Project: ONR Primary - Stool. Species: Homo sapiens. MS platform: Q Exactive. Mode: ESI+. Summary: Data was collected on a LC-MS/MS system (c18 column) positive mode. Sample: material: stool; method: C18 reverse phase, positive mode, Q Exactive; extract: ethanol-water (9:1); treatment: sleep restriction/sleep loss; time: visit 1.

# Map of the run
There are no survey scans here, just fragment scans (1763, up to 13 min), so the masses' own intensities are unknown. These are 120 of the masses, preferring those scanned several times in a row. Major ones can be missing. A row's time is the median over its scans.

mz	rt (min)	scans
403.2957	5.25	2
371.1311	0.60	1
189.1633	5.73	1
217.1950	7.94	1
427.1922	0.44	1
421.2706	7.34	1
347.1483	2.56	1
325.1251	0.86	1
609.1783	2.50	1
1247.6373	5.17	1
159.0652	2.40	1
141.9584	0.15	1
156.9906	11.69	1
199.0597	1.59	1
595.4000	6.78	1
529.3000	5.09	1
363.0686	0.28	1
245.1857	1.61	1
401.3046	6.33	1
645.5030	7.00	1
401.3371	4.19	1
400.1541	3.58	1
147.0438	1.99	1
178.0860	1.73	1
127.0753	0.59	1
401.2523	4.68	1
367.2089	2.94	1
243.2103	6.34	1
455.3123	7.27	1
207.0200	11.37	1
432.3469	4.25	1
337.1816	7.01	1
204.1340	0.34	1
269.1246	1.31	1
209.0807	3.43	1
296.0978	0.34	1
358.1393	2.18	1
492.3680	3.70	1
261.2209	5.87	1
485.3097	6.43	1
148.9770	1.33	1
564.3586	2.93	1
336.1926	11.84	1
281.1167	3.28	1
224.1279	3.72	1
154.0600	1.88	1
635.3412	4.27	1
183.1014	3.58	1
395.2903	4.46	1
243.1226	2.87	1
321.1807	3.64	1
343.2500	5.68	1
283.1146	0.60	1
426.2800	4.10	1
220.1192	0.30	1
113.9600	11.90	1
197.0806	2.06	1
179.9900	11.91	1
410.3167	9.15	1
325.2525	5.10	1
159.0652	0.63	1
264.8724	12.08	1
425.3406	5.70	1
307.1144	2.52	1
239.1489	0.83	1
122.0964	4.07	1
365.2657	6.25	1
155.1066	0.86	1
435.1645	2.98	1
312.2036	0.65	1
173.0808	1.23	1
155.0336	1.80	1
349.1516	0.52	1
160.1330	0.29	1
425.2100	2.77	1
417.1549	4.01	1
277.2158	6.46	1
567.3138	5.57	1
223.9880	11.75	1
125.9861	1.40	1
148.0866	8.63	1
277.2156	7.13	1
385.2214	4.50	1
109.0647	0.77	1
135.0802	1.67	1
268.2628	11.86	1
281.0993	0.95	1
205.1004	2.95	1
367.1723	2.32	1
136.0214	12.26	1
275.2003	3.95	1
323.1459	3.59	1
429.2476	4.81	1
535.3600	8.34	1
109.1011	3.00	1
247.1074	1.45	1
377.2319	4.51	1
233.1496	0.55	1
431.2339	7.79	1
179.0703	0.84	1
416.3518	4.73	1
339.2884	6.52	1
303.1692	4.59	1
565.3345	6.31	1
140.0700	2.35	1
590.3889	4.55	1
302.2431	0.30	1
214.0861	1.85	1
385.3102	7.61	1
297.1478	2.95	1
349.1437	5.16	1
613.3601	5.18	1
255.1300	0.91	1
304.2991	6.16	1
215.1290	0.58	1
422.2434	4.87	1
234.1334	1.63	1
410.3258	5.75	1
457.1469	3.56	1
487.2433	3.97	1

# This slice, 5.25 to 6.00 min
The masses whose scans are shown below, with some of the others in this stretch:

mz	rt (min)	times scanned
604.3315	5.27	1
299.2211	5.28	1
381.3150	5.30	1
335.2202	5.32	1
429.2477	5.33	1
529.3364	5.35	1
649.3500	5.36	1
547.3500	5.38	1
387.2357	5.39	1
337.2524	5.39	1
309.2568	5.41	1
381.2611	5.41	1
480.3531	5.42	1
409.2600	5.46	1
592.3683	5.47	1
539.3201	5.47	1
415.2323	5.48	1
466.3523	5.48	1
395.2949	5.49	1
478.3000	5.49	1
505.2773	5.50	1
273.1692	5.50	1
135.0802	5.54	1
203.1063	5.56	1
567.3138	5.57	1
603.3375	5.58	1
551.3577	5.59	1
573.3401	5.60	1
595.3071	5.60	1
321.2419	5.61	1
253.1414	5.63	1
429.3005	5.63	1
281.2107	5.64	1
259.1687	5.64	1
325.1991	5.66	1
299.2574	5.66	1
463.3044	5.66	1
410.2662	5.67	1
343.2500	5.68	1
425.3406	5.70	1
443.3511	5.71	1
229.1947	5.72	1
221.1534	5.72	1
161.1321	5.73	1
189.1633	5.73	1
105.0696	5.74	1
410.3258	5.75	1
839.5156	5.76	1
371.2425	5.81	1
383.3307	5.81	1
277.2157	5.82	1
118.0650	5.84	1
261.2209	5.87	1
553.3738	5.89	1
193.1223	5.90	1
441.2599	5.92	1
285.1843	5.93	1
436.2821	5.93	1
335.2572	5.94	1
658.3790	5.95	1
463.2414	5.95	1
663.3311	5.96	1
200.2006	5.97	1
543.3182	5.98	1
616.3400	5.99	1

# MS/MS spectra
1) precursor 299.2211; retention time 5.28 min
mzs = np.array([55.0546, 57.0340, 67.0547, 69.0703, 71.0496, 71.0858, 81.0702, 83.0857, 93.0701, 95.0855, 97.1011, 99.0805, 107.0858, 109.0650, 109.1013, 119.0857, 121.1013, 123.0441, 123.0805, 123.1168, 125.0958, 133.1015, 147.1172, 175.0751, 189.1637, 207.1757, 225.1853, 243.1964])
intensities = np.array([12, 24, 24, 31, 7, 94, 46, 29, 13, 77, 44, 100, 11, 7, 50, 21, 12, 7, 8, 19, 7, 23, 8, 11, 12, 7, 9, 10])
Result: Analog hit: MG 12:0 | [M+H-H2O]+ | delta +42.0106 | +C2H2O. Ion formula C17H31O4+. The link is tentative.
Peak assignments:
- m/z 243.1964 C14H27O3+ (C3H4O lost)
- m/z 225.1853 C14H25O2+ (C3H6O2 lost)
- m/z 147.1172 C11H15+
- m/z 133.1015 C10H13+
- m/z 125.0958 C8H13O+
- m/z 123.1168 C9H15+
- m/z 123.0805 C8H11O+
- m/z 121.1013 C9H13+
- m/z 119.0857 C9H11+
- m/z 109.1013 C8H13+
- m/z 109.0650 C7H9O+
- m/z 107.0858 C8H11+
- m/z 99.0805 C6H11O+
- m/z 97.1011 C7H13+
- m/z 95.0855 C7H11+
- m/z 93.0701 C7H9+
- m/z 83.0857 C6H11+
- m/z 81.0702 C6H9+
- m/z 71.0858 C5H11+
- m/z 71.0496 C4H7O+
- m/z 69.0703 C5H9+
- m/z 67.0547 C5H7+
- m/z 57.0340 C3H5O+
- m/z 55.0546 C4H7+

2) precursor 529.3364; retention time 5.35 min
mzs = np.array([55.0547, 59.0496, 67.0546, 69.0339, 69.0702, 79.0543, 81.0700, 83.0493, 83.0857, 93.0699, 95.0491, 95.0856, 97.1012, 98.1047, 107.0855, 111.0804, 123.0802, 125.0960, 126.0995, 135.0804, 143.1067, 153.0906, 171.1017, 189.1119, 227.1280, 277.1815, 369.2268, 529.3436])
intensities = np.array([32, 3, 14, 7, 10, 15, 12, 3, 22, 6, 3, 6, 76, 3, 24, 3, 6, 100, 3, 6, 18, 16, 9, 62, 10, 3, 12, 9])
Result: Tentative composition C28H49O9+. Another ion of the same compound would help confirm this.
Peak assignments:
- m/z 369.2268 C20H33O6+
- m/z 227.1280 C12H19O4+
- m/z 189.1119 C9H17O4+
- m/z 171.1017 C9H15O3+
- m/z 153.0906 C9H13O2+
- m/z 143.1067 C8H15O2+
- m/z 135.0804 C9H11O+
- m/z 125.0960 C8H13O+
- m/z 123.0802 C8H11O+
- m/z 107.0855 C8H11+
- m/z 97.1012 C7H13+
- m/z 95.0856 C7H11+
- m/z 93.0699 C7H9+
- m/z 83.0857 C6H11+
- m/z 81.0700 C6H9+
- m/z 79.0543 C6H7+
- m/z 69.0702 C5H9+
- m/z 69.0339 C4H5O+
- m/z 67.0546 C5H7+
- m/z 55.0547 C4H7+

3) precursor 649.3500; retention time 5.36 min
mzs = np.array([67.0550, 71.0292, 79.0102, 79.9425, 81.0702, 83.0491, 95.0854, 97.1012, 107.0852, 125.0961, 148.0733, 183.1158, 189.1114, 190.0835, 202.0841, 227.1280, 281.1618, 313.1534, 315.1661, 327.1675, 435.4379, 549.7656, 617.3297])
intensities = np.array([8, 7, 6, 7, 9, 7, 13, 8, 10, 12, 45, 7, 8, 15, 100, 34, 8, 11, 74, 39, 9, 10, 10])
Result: Fragments with one fitting formula: 125.0961 C8H13O+, 107.0852 C8H11+, 97.1012 C7H13+, 95.0854 C7H11+, 83.0491 C5H7O+, 81.0702 C6H9+.

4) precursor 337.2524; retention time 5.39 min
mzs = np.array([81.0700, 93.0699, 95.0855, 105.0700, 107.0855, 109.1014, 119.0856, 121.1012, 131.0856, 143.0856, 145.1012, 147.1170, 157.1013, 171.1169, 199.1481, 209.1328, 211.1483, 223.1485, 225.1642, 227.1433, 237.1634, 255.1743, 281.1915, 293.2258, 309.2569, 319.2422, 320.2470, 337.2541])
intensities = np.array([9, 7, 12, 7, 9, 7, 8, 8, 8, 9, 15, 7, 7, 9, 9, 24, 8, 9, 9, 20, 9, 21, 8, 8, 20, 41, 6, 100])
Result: Composition C24H33O+; not identified further. Possibly formed in the source.
Peak assignments:
- m/z 337.2541 precursor
- m/z 319.2422 C24H31+ (H2O lost)
- m/z 309.2569 C23H33+ (CO lost)
- m/z 293.2258 C22H29+ (C2H4O lost)
- m/z 255.1743 C18H23O+ (C6H10 lost)
- m/z 237.1634 C18H21+
- m/z 227.1433 C16H19O+
- m/z 225.1642 C17H21+
- m/z 223.1485 C17H19+
- m/z 211.1483 C16H19+
- m/z 209.1328 C16H17+
- m/z 199.1481 C15H19+
- m/z 171.1169 C13H15+
- m/z 157.1013 C12H13+
- m/z 147.1170 C11H15+
- m/z 145.1012 C11H13+
- m/z 143.0856 C11H11+
- m/z 131.0856 C10H11+
- m/z 121.1012 C9H13+
- m/z 119.0856 C9H11+
- m/z 109.1014 C8H13+
- m/z 107.0855 C8H11+
- m/z 105.0700 C8H9+
- m/z 95.0855 C7H11+
- m/z 93.0699 C7H9+
- m/z 81.0700 C6H9+

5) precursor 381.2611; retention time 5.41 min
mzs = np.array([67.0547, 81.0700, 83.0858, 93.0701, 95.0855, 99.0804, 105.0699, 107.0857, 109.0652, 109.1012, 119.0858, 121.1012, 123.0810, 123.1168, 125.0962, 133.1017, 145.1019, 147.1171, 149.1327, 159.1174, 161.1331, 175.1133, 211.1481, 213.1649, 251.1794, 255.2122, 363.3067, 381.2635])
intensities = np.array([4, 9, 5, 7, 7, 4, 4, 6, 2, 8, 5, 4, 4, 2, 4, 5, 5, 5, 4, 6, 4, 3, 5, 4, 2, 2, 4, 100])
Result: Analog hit: a known compound | CC1CCC2(CO)C(C(=O)O)=CCCC2C1(C)CCC(CO)CCO | [M+H]+ | delta +26.0157 | +C2H2. Formula C22H36O5, [M+H]+. The scaffold is a hypothesis.
Peak assignments:
- m/z 381.2635 precursor
- m/z 161.1331 C12H17+
- m/z 159.1174 C12H15+
- m/z 149.1327 C11H17+
- m/z 147.1171 C11H15+
- m/z 145.1019 C11H13+
- m/z 133.1017 C10H13+
- m/z 123.1168 C9H15+
- m/z 123.0810 C8H11O+
- m/z 121.1012 C9H13+
- m/z 119.0858 C9H11+
- m/z 109.1012 C8H13+
- m/z 109.0652 C7H9O+
- m/z 107.0857 C8H11+
- m/z 105.0699 C8H9+
- m/z 95.0855 C7H11+
- m/z 93.0701 C7H9+
- m/z 83.0858 C6H11+
- m/z 81.0700 C6H9+
- m/z 67.0547 C5H7+

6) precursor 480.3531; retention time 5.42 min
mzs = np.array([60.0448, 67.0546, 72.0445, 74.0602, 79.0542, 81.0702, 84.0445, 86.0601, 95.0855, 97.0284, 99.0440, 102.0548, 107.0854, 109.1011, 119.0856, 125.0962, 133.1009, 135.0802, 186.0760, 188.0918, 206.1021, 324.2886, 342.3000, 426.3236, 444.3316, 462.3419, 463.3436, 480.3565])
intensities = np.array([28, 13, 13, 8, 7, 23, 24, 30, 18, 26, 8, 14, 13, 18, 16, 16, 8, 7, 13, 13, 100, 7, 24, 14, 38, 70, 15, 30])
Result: Composition C24H50NO8+; not identified further.
Peak assignments:
- m/z 480.3565 precursor
- m/z 462.3419 C24H48NO7+ (H2O lost)
- m/z 444.3316 C24H46NO6+ (2 H2O lost)
- m/z 342.3000 C20H40NO3+
- m/z 206.1021 C8H16NO5+
- m/z 188.0918 C8H14NO4+
- m/z 186.0760 C8H12NO4+
- m/z 135.0802 C9H11O+
- m/z 133.1009 C10H13+
- m/z 125.0962 C8H13O+
- m/z 119.0856 C9H11+
- m/z 109.1011 C8H13+
- m/z 107.0854 C8H11+
- m/z 102.0548 C4H8NO2+
- m/z 99.0440 C5H7O2+
- m/z 97.0284 C5H5O2+
- m/z 95.0855 C7H11+
- m/z 86.0601 C4H8NO+
- m/z 84.0445 C4H6NO+
- m/z 81.0702 C6H9+
- m/z 79.0542 C6H7+
- m/z 74.0602 C3H8NO+
- m/z 72.0445 C3H6NO+
- m/z 67.0546 C5H7+
- m/z 60.0448 C2H6NO+

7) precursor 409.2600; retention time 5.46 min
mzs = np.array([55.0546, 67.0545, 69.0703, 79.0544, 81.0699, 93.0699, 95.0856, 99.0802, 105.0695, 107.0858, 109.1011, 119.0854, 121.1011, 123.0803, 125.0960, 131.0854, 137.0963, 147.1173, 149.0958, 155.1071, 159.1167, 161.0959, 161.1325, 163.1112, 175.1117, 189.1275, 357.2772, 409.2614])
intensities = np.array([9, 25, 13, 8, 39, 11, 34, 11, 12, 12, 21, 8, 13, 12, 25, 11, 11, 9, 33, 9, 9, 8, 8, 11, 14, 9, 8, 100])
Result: Formula candidates: C24H33N4O2+ 0.10. Fragments with one fitting formula: 161.1325 C12H17+, 159.1167 C12H15+, 155.1071 C9H15O2+, 149.0958 C10H13O+, 147.1173 C11H15+, 137.0963 C9H13O+, 131.0854 C10H11+, 125.0960 C8H13O+, 123.0803 C8H11O+, 121.1011 C9H13+, 119.0854 C9H11+, 109.1011 C8H13+, 107.0858 C8H11+, 105.0695 C8H9+, 99.0802 C6H11O+, 95.0856 C7H11+, 93.0699 C7H9+, 81.0699 C6H9+, 79.0544 C6H7+, 69.0703 C5H9+, 67.0545 C5H7+, 55.0546 C4H7+.

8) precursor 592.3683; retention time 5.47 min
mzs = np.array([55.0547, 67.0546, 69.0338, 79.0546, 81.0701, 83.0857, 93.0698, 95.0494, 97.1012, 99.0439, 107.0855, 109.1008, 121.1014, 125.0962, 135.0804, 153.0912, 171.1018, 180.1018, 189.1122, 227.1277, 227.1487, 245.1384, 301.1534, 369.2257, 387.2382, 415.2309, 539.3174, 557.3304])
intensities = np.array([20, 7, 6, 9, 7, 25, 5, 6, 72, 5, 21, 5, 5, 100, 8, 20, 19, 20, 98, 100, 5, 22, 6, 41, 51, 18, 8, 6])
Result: Likely formula C29H50O11 ([M+NH4]+, ion C29H54NO11+).
Peak assignments:
- m/z 557.3304 C29H49O10+ (H2O + NH3 lost)
- m/z 387.2382 C20H35O7+
- m/z 369.2257 C20H33O6+
- m/z 245.1384 C12H21O5+
- m/z 227.1277 C12H19O4+
- m/z 189.1122 C9H17O4+
- m/z 180.1018 C10H14NO2+
- m/z 171.1018 C9H15O3+
- m/z 153.0912 C9H13O2+
- m/z 135.0804 C9H11O+
- m/z 125.0962 C8H13O+
- m/z 121.1014 C9H13+
- m/z 109.1008 C8H13+
- m/z 107.0855 C8H11+
- m/z 99.0439 C5H7O2+
- m/z 97.1012 C7H13+
- m/z 95.0494 C6H7O+
- m/z 93.0698 C7H9+
- m/z 83.0857 C6H11+
- m/z 81.0701 C6H9+
- m/z 79.0546 C6H7+
- m/z 69.0338 C4H5O+
- m/z 67.0546 C5H7+
- m/z 55.0547 C4H7+

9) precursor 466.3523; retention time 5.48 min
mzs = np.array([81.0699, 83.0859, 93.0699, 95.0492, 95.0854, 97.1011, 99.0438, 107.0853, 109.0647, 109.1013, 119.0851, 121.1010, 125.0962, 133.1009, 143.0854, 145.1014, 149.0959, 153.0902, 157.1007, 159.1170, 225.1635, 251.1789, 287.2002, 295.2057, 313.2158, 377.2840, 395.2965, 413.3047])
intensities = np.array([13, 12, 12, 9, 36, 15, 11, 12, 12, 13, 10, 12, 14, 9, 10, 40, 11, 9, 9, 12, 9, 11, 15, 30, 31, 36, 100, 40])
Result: Likely formula C27H44O5 ([M+NH4]+, ion C27H48NO5+). Class: Steroids and steroid derivatives.
Chance of each structure for C27H44O5 [M+NH4]+:
- 3alpha,12alpha-Dihydroxy-7-oxo-5beta-cholestan-26-oic acid, CC(CCCC(C)C1CCC2C3C(=O)CC4CC(O)CCC4(C)C3CC(O)C12C)C(=O)O (15%)
- CC1(C)CCC(C(C)(O)C2CCC3(O)C4=CCC5CC(O)C(O)CC5(C)C4CCC23C)O1 (4%)
- other (81%)
Peak assignments:
- m/z 413.3047 C27H41O3+ (2 H2O + NH3 lost)
- m/z 377.2840 C27H37O+
- m/z 251.1789 C19H23+
- m/z 225.1635 C17H21+
- m/z 159.1170 C12H15+
- m/z 157.1007 C12H13+
- m/z 153.0902 C9H13O2+
- m/z 149.0959 C10H13O+
- m/z 145.1014 C11H13+
- m/z 143.0854 C11H11+
- m/z 133.1009 C10H13+
- m/z 125.0962 C8H13O+
- m/z 121.1010 C9H13+
- m/z 119.0851 C9H11+
- m/z 109.1013 C8H13+
- m/z 109.0647 C7H9O+
- m/z 107.0853 C8H11+
- m/z 99.0438 C5H7O2+
- m/z 97.1011 C7H13+
- m/z 95.0854 C7H11+
- m/z 95.0492 C6H7O+
- m/z 93.0699 C7H9+
- m/z 83.0859 C6H11+
- m/z 81.0699 C6H9+

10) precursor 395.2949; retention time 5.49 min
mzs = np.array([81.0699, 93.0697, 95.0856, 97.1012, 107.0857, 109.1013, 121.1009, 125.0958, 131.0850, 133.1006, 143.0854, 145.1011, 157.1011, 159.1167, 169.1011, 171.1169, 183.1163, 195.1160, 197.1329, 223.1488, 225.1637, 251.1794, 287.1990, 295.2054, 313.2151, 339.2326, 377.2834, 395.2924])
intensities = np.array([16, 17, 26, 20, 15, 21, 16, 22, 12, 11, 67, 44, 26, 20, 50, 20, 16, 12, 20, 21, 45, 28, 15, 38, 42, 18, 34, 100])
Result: Composition C27H39O2+; not identified further. Class: Steroids and steroid derivatives.
Peak assignments:
- m/z 395.2924 precursor
- m/z 377.2834 C27H37O+ (H2O lost)
- m/z 339.2326 C23H31O2+ (C4H8 lost)
- m/z 313.2151 C21H29O2+ (C6H10 lost)
- m/z 295.2054 C21H27O+
- m/z 251.1794 C19H23+
- m/z 225.1637 C17H21+
- m/z 223.1488 C17H19+
- m/z 197.1329 C15H17+
- m/z 195.1160 C15H15+
- m/z 183.1163 C14H15+
- m/z 171.1169 C13H15+
- m/z 169.1011 C13H13+
- m/z 159.1167 C12H15+
- m/z 157.1011 C12H13+
- m/z 145.1011 C11H13+
- m/z 143.0854 C11H11+
- m/z 133.1006 C10H13+
- m/z 131.0850 C10H11+
- m/z 125.0958 C8H13O+
- m/z 121.1009 C9H13+
- m/z 109.1013 C8H13+
- m/z 107.0857 C8H11+
- m/z 97.1012 C7H13+
- m/z 95.0856 C7H11+
- m/z 93.0697 C7H9+
- m/z 81.0699 C6H9+

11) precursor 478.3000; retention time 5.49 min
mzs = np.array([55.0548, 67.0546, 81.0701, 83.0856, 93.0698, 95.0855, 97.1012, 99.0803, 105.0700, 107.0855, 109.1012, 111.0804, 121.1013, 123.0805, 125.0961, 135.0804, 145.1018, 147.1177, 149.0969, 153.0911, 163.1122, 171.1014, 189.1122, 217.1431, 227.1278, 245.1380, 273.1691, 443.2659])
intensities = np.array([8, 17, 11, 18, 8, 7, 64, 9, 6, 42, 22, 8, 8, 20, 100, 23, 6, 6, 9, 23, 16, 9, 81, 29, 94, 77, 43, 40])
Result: Likely formula C23H40O9 ([M+NH4]+, ion C23H44NO9+). Class: Glycerolipids.
Chance of each structure for C23H40O9 [M+NH4]+:
- CCOC(=O)CCCCCCCC(=O)OCC(O)COC(=O)CCCCCCCC(=O)O (in silico) (8%)
- CCOC(=O)CCCCCCCC(=O)OCC(CO)OC(=O)CCCCCCCC(=O)O (in silico) (6%)
- CCOC(=O)CCCCCCCC(=O)OC(CO)COC(=O)CCCCCCCC(=O)O (in silico) (3%)
- other (83%)
Peak assignments:
- m/z 273.1691 C14H25O5+
- m/z 245.1380 C12H21O5+
- m/z 227.1278 C12H19O4+
- m/z 217.1431 C11H21O4+
- m/z 189.1122 C9H17O4+
- m/z 171.1014 C9H15O3+
- m/z 163.1122 C11H15O+
- m/z 153.0911 C9H13O2+
- m/z 149.0969 C10H13O+
- m/z 147.1177 C11H15+
- m/z 145.1018 C11H13+
- m/z 135.0804 C9H11O+
- m/z 125.0961 C8H13O+
- m/z 123.0805 C8H11O+
- m/z 121.1013 C9H13+
- m/z 111.0804 C7H11O+
- m/z 109.1012 C8H13+
- m/z 107.0855 C8H11+
- m/z 105.0700 C8H9+
- m/z 99.0803 C6H11O+
- m/z 97.1012 C7H13+
- m/z 95.0855 C7H11+
- m/z 93.0698 C7H9+
- m/z 83.0856 C6H11+
- m/z 81.0701 C6H9+
- m/z 67.0546 C5H7+
- m/z 55.0548 C4H7+

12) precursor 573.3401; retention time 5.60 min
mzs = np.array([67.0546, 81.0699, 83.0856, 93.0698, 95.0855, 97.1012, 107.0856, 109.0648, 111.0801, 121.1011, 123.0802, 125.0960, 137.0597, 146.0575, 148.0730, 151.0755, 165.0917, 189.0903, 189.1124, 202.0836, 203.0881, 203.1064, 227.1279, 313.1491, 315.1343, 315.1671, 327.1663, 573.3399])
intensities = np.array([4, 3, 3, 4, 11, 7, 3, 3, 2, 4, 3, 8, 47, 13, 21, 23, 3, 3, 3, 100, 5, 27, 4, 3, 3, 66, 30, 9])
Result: Fragments with one fitting formula: 151.0755 C9H11O2+, 125.0960 C8H13O+, 97.1012 C7H13+, 95.0855 C7H11+.

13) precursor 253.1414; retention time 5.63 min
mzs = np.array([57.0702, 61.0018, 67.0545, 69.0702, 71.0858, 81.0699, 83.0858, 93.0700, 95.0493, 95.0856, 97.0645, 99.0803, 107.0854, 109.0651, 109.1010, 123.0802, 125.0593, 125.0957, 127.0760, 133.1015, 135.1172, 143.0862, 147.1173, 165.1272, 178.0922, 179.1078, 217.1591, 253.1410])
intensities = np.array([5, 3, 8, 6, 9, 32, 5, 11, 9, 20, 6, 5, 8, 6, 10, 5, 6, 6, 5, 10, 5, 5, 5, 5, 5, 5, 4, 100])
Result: Tentative composition C12H22NaO4+. Another ion of the same compound would help confirm this.
Peak assignments:
- m/z 253.1410 precursor
- m/z 165.1272 C11H17O+
- m/z 147.1173 C11H15+
- m/z 143.0862 C11H11+
- m/z 135.1172 C10H15+
- m/z 133.1015 C10H13+
- m/z 127.0760 C7H11O2+
- m/z 125.0957 C8H13O+
- m/z 125.0593 C7H9O2+
- m/z 123.0802 C8H11O+
- m/z 109.1010 C8H13+
- m/z 109.0651 C7H9O+
- m/z 107.0854 C8H11+
- m/z 99.0803 C6H11O+
- m/z 97.0645 C6H9O+
- m/z 95.0856 C7H11+
- m/z 95.0493 C6H7O+
- m/z 93.0700 C7H9+
- m/z 83.0858 C6H11+
- m/z 81.0699 C6H9+
- m/z 71.0858 C5H11+
- m/z 69.0702 C5H9+
- m/z 67.0545 C5H7+
- m/z 57.0702 C4H9+

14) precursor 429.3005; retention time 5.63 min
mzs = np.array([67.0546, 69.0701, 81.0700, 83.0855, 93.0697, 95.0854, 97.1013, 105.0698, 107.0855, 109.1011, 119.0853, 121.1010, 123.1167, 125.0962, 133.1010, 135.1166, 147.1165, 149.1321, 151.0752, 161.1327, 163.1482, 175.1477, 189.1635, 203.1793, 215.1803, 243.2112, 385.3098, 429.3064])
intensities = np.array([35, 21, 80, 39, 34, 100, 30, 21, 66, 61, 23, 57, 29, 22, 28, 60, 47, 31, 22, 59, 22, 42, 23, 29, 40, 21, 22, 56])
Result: Formula candidates: C27H41O4+ 0.57. If C27H41O4+: fragments: 385.3098 C26H41O2+, 243.2112 C18H27+, 215.1803 C16H23+, 203.1793 C15H23+, 189.1635 C14H21+, 175.1477 C13H19+, 163.1482 C12H19+, 161.1327 C12H17+, 151.0752 C9H11O2+, 149.1321 C11H17+, 147.1165 C11H15+, 135.1166 C10H15+, 133.1010 C10H13+, 125.0962 C8H13O+, 123.1167 C9H15+, 121.1010 C9H13+, 119.0853 C9H11+, 109.1011 C8H13+, 107.0855 C8H11+, 105.0698 C8H9+, 97.1013 C7H13+, 95.0854 C7H11+, 93.0697 C7H9+, 83.0855 C6H11+, 81.0700 C6H9+, 69.0701 C5H9+, 67.0546 C5H7+.

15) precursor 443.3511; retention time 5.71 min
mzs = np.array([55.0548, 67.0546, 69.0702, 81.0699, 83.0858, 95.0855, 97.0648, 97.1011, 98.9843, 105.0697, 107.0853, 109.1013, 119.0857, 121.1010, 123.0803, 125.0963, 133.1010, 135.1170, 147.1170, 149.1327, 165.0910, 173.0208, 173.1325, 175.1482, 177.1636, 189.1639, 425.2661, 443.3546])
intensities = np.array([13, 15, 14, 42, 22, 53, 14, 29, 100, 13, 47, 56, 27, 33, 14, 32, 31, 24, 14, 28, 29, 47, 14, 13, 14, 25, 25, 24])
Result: Likely formula C29H46O3 ([M+H]+, ion C29H47O3+). This scan alone may not settle the call.
Peak assignments:
- m/z 443.3546 precursor
- m/z 189.1639 C14H21+
- m/z 177.1636 C13H21+
- m/z 175.1482 C13H19+
- m/z 173.1325 C13H17+
- m/z 165.0910 C10H13O2+
- m/z 149.1327 C11H17+
- m/z 147.1170 C11H15+
- m/z 135.1170 C10H15+
- m/z 133.1010 C10H13+
- m/z 125.0963 C8H13O+
- m/z 123.0803 C8H11O+
- m/z 121.1010 C9H13+
- m/z 119.0857 C9H11+
- m/z 109.1013 C8H13+
- m/z 107.0853 C8H11+
- m/z 105.0697 C8H9+
- m/z 97.1011 C7H13+
- m/z 97.0648 C6H9O+
- m/z 95.0855 C7H11+
- m/z 83.0858 C6H11+
- m/z 81.0699 C6H9+
- m/z 69.0702 C5H9+
- m/z 67.0546 C5H7+
- m/z 55.0548 C4H7+

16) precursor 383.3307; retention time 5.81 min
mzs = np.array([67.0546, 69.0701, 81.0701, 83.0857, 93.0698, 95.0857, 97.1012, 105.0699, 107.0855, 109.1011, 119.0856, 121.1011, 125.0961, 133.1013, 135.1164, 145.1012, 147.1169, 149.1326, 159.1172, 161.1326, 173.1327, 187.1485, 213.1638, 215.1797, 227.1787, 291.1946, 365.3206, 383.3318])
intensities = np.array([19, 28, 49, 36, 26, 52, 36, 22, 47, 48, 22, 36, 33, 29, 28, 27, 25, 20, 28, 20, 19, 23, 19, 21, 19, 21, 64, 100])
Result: Composition C27H43O+; not identified further. Class: Steroids and steroid derivatives.
Peak assignments:
- m/z 383.3318 precursor
- m/z 365.3206 C27H41+ (H2O lost)
- m/z 227.1787 C17H23+
- m/z 215.1797 C16H23+
- m/z 213.1638 C16H21+
- m/z 187.1485 C14H19+
- m/z 173.1327 C13H17+
- m/z 161.1326 C12H17+
- m/z 159.1172 C12H15+
- m/z 149.1326 C11H17+
- m/z 147.1169 C11H15+
- m/z 145.1012 C11H13+
- m/z 135.1164 C10H15+
- m/z 133.1013 C10H13+
- m/z 125.0961 C8H13O+
- m/z 121.1011 C9H13+
- m/z 119.0856 C9H11+
- m/z 109.1011 C8H13+
- m/z 107.0855 C8H11+
- m/z 105.0699 C8H9+
- m/z 97.1012 C7H13+
- m/z 95.0857 C7H11+
- m/z 93.0698 C7H9+
- m/z 83.0857 C6H11+
- m/z 81.0701 C6H9+
- m/z 69.0701 C5H9+
- m/z 67.0546 C5H7+

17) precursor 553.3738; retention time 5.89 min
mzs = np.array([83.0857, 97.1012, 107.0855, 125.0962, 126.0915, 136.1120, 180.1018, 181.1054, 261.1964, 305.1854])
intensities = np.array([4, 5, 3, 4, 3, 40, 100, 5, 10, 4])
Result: Formula candidates: C32H49N4O4+ 0.17. Fragments with one fitting formula: 136.1120 C9H14N+.

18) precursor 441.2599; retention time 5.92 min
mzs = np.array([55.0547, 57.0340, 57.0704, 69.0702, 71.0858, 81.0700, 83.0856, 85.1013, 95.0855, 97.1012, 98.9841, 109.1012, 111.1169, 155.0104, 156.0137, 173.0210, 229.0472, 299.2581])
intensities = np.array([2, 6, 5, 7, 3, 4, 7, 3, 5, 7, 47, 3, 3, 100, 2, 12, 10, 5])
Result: A weak lead: LPG O-14:1, C20H41O8P, [M+H]+.
Peak assignments:
- m/z 299.2581 C18H35O3+
- m/z 229.0472 C6H14O7P+
- m/z 173.0210 C3H10O6P+
- m/z 155.0104 C3H8O5P+
- m/z 98.9841 H4O4P+
- m/z 97.1012 C7H13+
- m/z 95.0855 C7H11+
- m/z 83.0856 C6H11+
- m/z 69.0702 C5H9+
- m/z 57.0704 C4H9+
- m/z 57.0340 C3H5O+

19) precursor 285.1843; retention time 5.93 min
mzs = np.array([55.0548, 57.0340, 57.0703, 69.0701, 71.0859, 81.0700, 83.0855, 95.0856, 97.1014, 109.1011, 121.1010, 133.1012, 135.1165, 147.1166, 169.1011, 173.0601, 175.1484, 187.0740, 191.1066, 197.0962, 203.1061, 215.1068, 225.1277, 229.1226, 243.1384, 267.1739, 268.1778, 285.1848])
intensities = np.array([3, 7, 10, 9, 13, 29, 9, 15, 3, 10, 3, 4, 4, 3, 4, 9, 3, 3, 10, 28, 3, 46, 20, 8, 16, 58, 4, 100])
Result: Composition C19H25O2+; not identified further. Possibly formed in the source.
Peak assignments:
- m/z 285.1848 precursor
- m/z 267.1739 C19H23O+ (H2O lost)
- m/z 243.1384 C16H19O2+ (C3H6 lost)
- m/z 229.1226 C15H17O2+ (C4H8 lost)
- m/z 225.1277 C16H17O+ (C3H8O lost)
- m/z 215.1068 C14H15O2+ (C5H10 lost)
- m/z 203.1061 C13H15O2+ (C6H10 lost)
- m/z 197.0962 C14H13O+ (C5H12O lost)
- m/z 191.1066 C12H15O2+ (C7H10 lost)
- m/z 175.1484 C13H19+
- m/z 173.0601 C11H9O2+
- m/z 169.1011 C13H13+
- m/z 147.1166 C11H15+
- m/z 135.1165 C10H15+
- m/z 133.1012 C10H13+
- m/z 121.1010 C9H13+
- m/z 109.1011 C8H13+
- m/z 97.1014 C7H13+
- m/z 95.0856 C7H11+
- m/z 83.0855 C6H11+
- m/z 81.0700 C6H9+
- m/z 71.0859 C5H11+
- m/z 69.0701 C5H9+
- m/z 57.0703 C4H9+
- m/z 57.0340 C3H5O+
- m/z 55.0548 C4H7+

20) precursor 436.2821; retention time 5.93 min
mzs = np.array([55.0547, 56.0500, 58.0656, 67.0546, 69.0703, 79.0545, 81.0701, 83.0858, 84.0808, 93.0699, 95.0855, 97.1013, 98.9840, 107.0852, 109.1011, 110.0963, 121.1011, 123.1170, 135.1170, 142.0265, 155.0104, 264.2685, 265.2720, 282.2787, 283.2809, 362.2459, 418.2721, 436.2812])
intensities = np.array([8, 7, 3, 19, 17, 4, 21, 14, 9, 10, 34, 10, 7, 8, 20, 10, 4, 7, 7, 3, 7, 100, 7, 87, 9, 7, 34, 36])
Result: Likely the lipid LPE O-16:2 (C21H42NO6P, [M+H]+).
Peak assignments:
- m/z 436.2812 precursor
- m/z 418.2721 C21H41NO5P+ (H2O lost)
- m/z 362.2459 C18H37NO4P+ (C3H6O2 lost)
- m/z 282.2787 C18H36NO+
- m/z 264.2685 C18H34N+
- m/z 155.0104 C3H8O5P+
- m/z 135.1170 C10H15+
- m/z 123.1170 C9H15+
- m/z 110.0963 C7H12N+
- m/z 109.1011 C8H13+
- m/z 107.0852 C8H11+
- m/z 98.9840 H4O4P+
- m/z 97.1013 C7H13+
- m/z 95.0855 C7H11+
- m/z 93.0699 C7H9+
- m/z 84.0808 C5H10N+
- m/z 83.0858 C6H11+
- m/z 81.0701 C6H9+
- m/z 69.0703 C5H9+
- m/z 67.0546 C5H7+
- m/z 56.0500 C3H6N+
- m/z 55.0547 C4H7+

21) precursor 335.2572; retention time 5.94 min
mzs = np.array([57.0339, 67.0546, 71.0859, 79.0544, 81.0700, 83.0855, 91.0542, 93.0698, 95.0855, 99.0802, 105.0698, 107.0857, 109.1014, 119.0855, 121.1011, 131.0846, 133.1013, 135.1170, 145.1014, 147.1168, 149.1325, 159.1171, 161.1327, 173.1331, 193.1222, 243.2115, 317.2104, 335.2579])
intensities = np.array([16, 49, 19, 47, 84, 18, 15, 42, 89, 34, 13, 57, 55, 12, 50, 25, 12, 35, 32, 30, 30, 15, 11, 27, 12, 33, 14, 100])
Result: A weak lead: MG 18:3, C21H36O4, [M+H-H2O]+.
Peak assignments:
- m/z 335.2579 precursor
- m/z 243.2115 C18H27+ (C3H8O3 lost)
- m/z 193.1222 C12H17O2+
- m/z 173.1331 C13H17+
- m/z 161.1327 C12H17+
- m/z 159.1171 C12H15+
- m/z 149.1325 C11H17+
- m/z 147.1168 C11H15+
- m/z 145.1014 C11H13+
- m/z 135.1170 C10H15+
- m/z 133.1013 C10H13+
- m/z 131.0846 C10H11+
- m/z 121.1011 C9H13+
- m/z 119.0855 C9H11+
- m/z 109.1014 C8H13+
- m/z 107.0857 C8H11+
- m/z 105.0698 C8H9+
- m/z 99.0802 C6H11O+
- m/z 95.0855 C7H11+
- m/z 93.0698 C7H9+
- m/z 91.0542 C7H7+
- m/z 83.0855 C6H11+
- m/z 81.0700 C6H9+
- m/z 79.0544 C6H7+
- m/z 71.0859 C5H11+
- m/z 67.0546 C5H7+
- m/z 57.0339 C3H5O+

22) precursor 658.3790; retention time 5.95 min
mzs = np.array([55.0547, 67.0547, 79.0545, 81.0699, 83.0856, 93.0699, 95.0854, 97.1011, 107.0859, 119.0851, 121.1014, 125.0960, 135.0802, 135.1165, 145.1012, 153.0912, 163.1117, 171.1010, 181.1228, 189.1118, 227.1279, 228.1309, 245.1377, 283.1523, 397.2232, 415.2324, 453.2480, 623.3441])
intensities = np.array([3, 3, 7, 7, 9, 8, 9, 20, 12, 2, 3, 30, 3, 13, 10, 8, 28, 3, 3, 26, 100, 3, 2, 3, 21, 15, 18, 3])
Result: Likely formula C33H52O12 ([M+NH4]+, ion C33H56NO12+). This scan alone may not settle the call.
Peak assignments:
- m/z 453.2480 C24H37O8+
- m/z 415.2324 C21H35O8+
- m/z 397.2232 C21H33O7+
- m/z 227.1279 C12H19O4+
- m/z 189.1118 C9H17O4+
- m/z 163.1117 C11H15O+
- m/z 153.0912 C9H13O2+
- m/z 145.1012 C11H13+
- m/z 135.1165 C10H15+
- m/z 125.0960 C8H13O+
- m/z 107.0859 C8H11+
- m/z 97.1011 C7H13+
- m/z 95.0854 C7H11+
- m/z 93.0699 C7H9+
- m/z 83.0856 C6H11+
- m/z 81.0699 C6H9+
- m/z 79.0545 C6H7+

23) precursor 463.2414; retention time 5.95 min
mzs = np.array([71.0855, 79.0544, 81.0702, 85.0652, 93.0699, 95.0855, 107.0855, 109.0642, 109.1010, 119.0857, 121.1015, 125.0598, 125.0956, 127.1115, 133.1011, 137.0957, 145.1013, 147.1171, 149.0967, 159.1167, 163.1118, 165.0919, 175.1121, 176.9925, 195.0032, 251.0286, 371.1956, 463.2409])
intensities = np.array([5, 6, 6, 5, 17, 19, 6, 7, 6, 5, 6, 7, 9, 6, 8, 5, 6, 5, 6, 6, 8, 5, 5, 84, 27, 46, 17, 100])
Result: Elutes with scan 18, and the two masses fit one molecule, C20H41O8P, as [M+H]+ there and [M+Na]+ here. A weak lead: LPG O-14:1, C20H41O8P, [M+Na]+. This scan alone may not settle the call.
Peak assignments:
- m/z 463.2409 precursor
- m/z 371.1956 C17H33NaO5P+ (C3H8O3 lost)
- m/z 251.0286 C6H13NaO7P+
- m/z 195.0032 C3H9NaO6P+
- m/z 176.9925 C3H7NaO5P+
- m/z 175.1121 C12H15O+
- m/z 165.0919 C10H13O2+
- m/z 163.1118 C11H15O+
- m/z 159.1167 C12H15+
- m/z 149.0967 C10H13O+
- m/z 147.1171 C11H15+
- m/z 145.1013 C11H13+
- m/z 137.0957 C9H13O+
- m/z 133.1011 C10H13+
- m/z 127.1115 C8H15O+
- m/z 125.0956 C8H13O+
- m/z 125.0598 C7H9O2+
- m/z 121.1015 C9H13+
- m/z 119.0857 C9H11+
- m/z 109.1010 C8H13+
- m/z 109.0642 C7H9O+
- m/z 107.0855 C8H11+
- m/z 95.0855 C7H11+
- m/z 93.0699 C7H9+
- m/z 85.0652 C5H9O+
- m/z 81.0702 C6H9+
- m/z 79.0544 C6H7+
- m/z 71.0855 C5H11+

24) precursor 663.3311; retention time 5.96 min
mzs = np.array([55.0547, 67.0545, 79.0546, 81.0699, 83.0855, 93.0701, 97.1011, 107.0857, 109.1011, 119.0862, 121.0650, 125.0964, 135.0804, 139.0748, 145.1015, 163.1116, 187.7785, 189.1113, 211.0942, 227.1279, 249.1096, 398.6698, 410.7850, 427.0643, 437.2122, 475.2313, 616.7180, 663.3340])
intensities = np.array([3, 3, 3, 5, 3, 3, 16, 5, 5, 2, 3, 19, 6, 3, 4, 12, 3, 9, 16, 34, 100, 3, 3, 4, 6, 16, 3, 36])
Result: Fragments with one fitting formula: 163.1116 C11H15O+, 135.0804 C9H11O+, 125.0964 C8H13O+, 97.1011 C7H13+.

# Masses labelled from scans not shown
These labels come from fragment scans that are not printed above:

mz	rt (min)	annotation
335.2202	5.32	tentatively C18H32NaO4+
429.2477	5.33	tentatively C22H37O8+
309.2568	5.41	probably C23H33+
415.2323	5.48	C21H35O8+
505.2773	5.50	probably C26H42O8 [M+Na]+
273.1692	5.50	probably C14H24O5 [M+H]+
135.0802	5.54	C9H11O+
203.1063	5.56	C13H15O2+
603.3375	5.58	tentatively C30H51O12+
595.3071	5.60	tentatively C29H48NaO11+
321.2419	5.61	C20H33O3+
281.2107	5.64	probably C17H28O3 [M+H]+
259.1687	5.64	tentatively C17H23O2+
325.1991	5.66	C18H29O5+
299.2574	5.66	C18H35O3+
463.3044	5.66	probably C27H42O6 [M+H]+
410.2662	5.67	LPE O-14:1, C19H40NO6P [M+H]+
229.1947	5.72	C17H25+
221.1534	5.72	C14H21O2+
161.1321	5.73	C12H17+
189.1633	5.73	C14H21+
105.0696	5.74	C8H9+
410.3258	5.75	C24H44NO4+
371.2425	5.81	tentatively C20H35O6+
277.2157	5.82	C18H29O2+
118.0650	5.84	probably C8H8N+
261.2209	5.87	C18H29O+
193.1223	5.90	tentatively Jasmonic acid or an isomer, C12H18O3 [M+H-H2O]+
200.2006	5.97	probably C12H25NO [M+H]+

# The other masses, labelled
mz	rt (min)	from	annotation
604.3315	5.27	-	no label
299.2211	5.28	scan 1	C17H31O4+
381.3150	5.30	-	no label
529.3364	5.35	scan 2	tentatively C28H49O9+
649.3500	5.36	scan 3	no label
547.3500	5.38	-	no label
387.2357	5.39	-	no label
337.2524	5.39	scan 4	C24H33O+
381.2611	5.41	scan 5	probably C22H36O5 [M+H]+
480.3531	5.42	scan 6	C24H50NO8+
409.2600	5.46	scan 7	no label
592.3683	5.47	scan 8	probably C29H50O11 [M+NH4]+
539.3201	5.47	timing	probably [M+H-2H2O]+ of the molecule that gives 592.3683 (C29H50O11)
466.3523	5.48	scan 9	probably C27H44O5 [M+NH4]+
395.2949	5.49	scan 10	C27H39O2+
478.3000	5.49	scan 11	probably C23H40O9 [M+NH4]+
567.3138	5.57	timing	probably [2M+Na]+ of the molecule that gives 273.1692 (C14H24O5)
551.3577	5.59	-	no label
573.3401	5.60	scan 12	no label
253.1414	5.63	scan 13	tentatively C12H22NaO4+
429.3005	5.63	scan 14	no label
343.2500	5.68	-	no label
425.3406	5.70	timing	probably [M+H-H2O]+ of the molecule that gives 443.3511 (C29H46O3)
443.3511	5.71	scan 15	probably C29H46O3 [M+H]+
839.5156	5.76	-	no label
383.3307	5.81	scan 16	C27H43O+
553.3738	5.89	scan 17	no label
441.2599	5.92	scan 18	tentatively LPG O-14:1, C20H41O8P [M+H]+
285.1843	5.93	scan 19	C19H25O2+
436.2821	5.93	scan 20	likely LPE O-16:2, C21H42NO6P [M+H]+
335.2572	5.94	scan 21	tentatively MG 18:3, C21H36O4 [M+H-H2O]+
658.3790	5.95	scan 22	probably C33H52O12 [M+NH4]+
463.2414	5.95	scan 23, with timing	probably [M+Na]+ of the molecule that gives 441.2599 (tentatively LPG O-14:1)
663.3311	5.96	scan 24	no label
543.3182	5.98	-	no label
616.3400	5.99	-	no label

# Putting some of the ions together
- At 5.47 min, 2 masses probably come from one molecule, C29H50O11: 592.3683 [M+NH4]+ and 539.3201 [M+H-2H2O]+.
- At 5.50 min, 2 masses probably come from one molecule, C14H24O5: 273.1692 [M+H]+ and 567.3138 [2M+Na]+.
- At 5.71 min, 2 masses probably come from one molecule, C29H46O3: 443.3511 [M+H]+ and 425.3406 [M+H-H2O]+.
- At 5.92 min, 2 masses probably come from one molecule, tentatively LPG O-14:1 (C20H41O8P): 441.2599 [M+H]+ and 463.2414 [M+Na]+.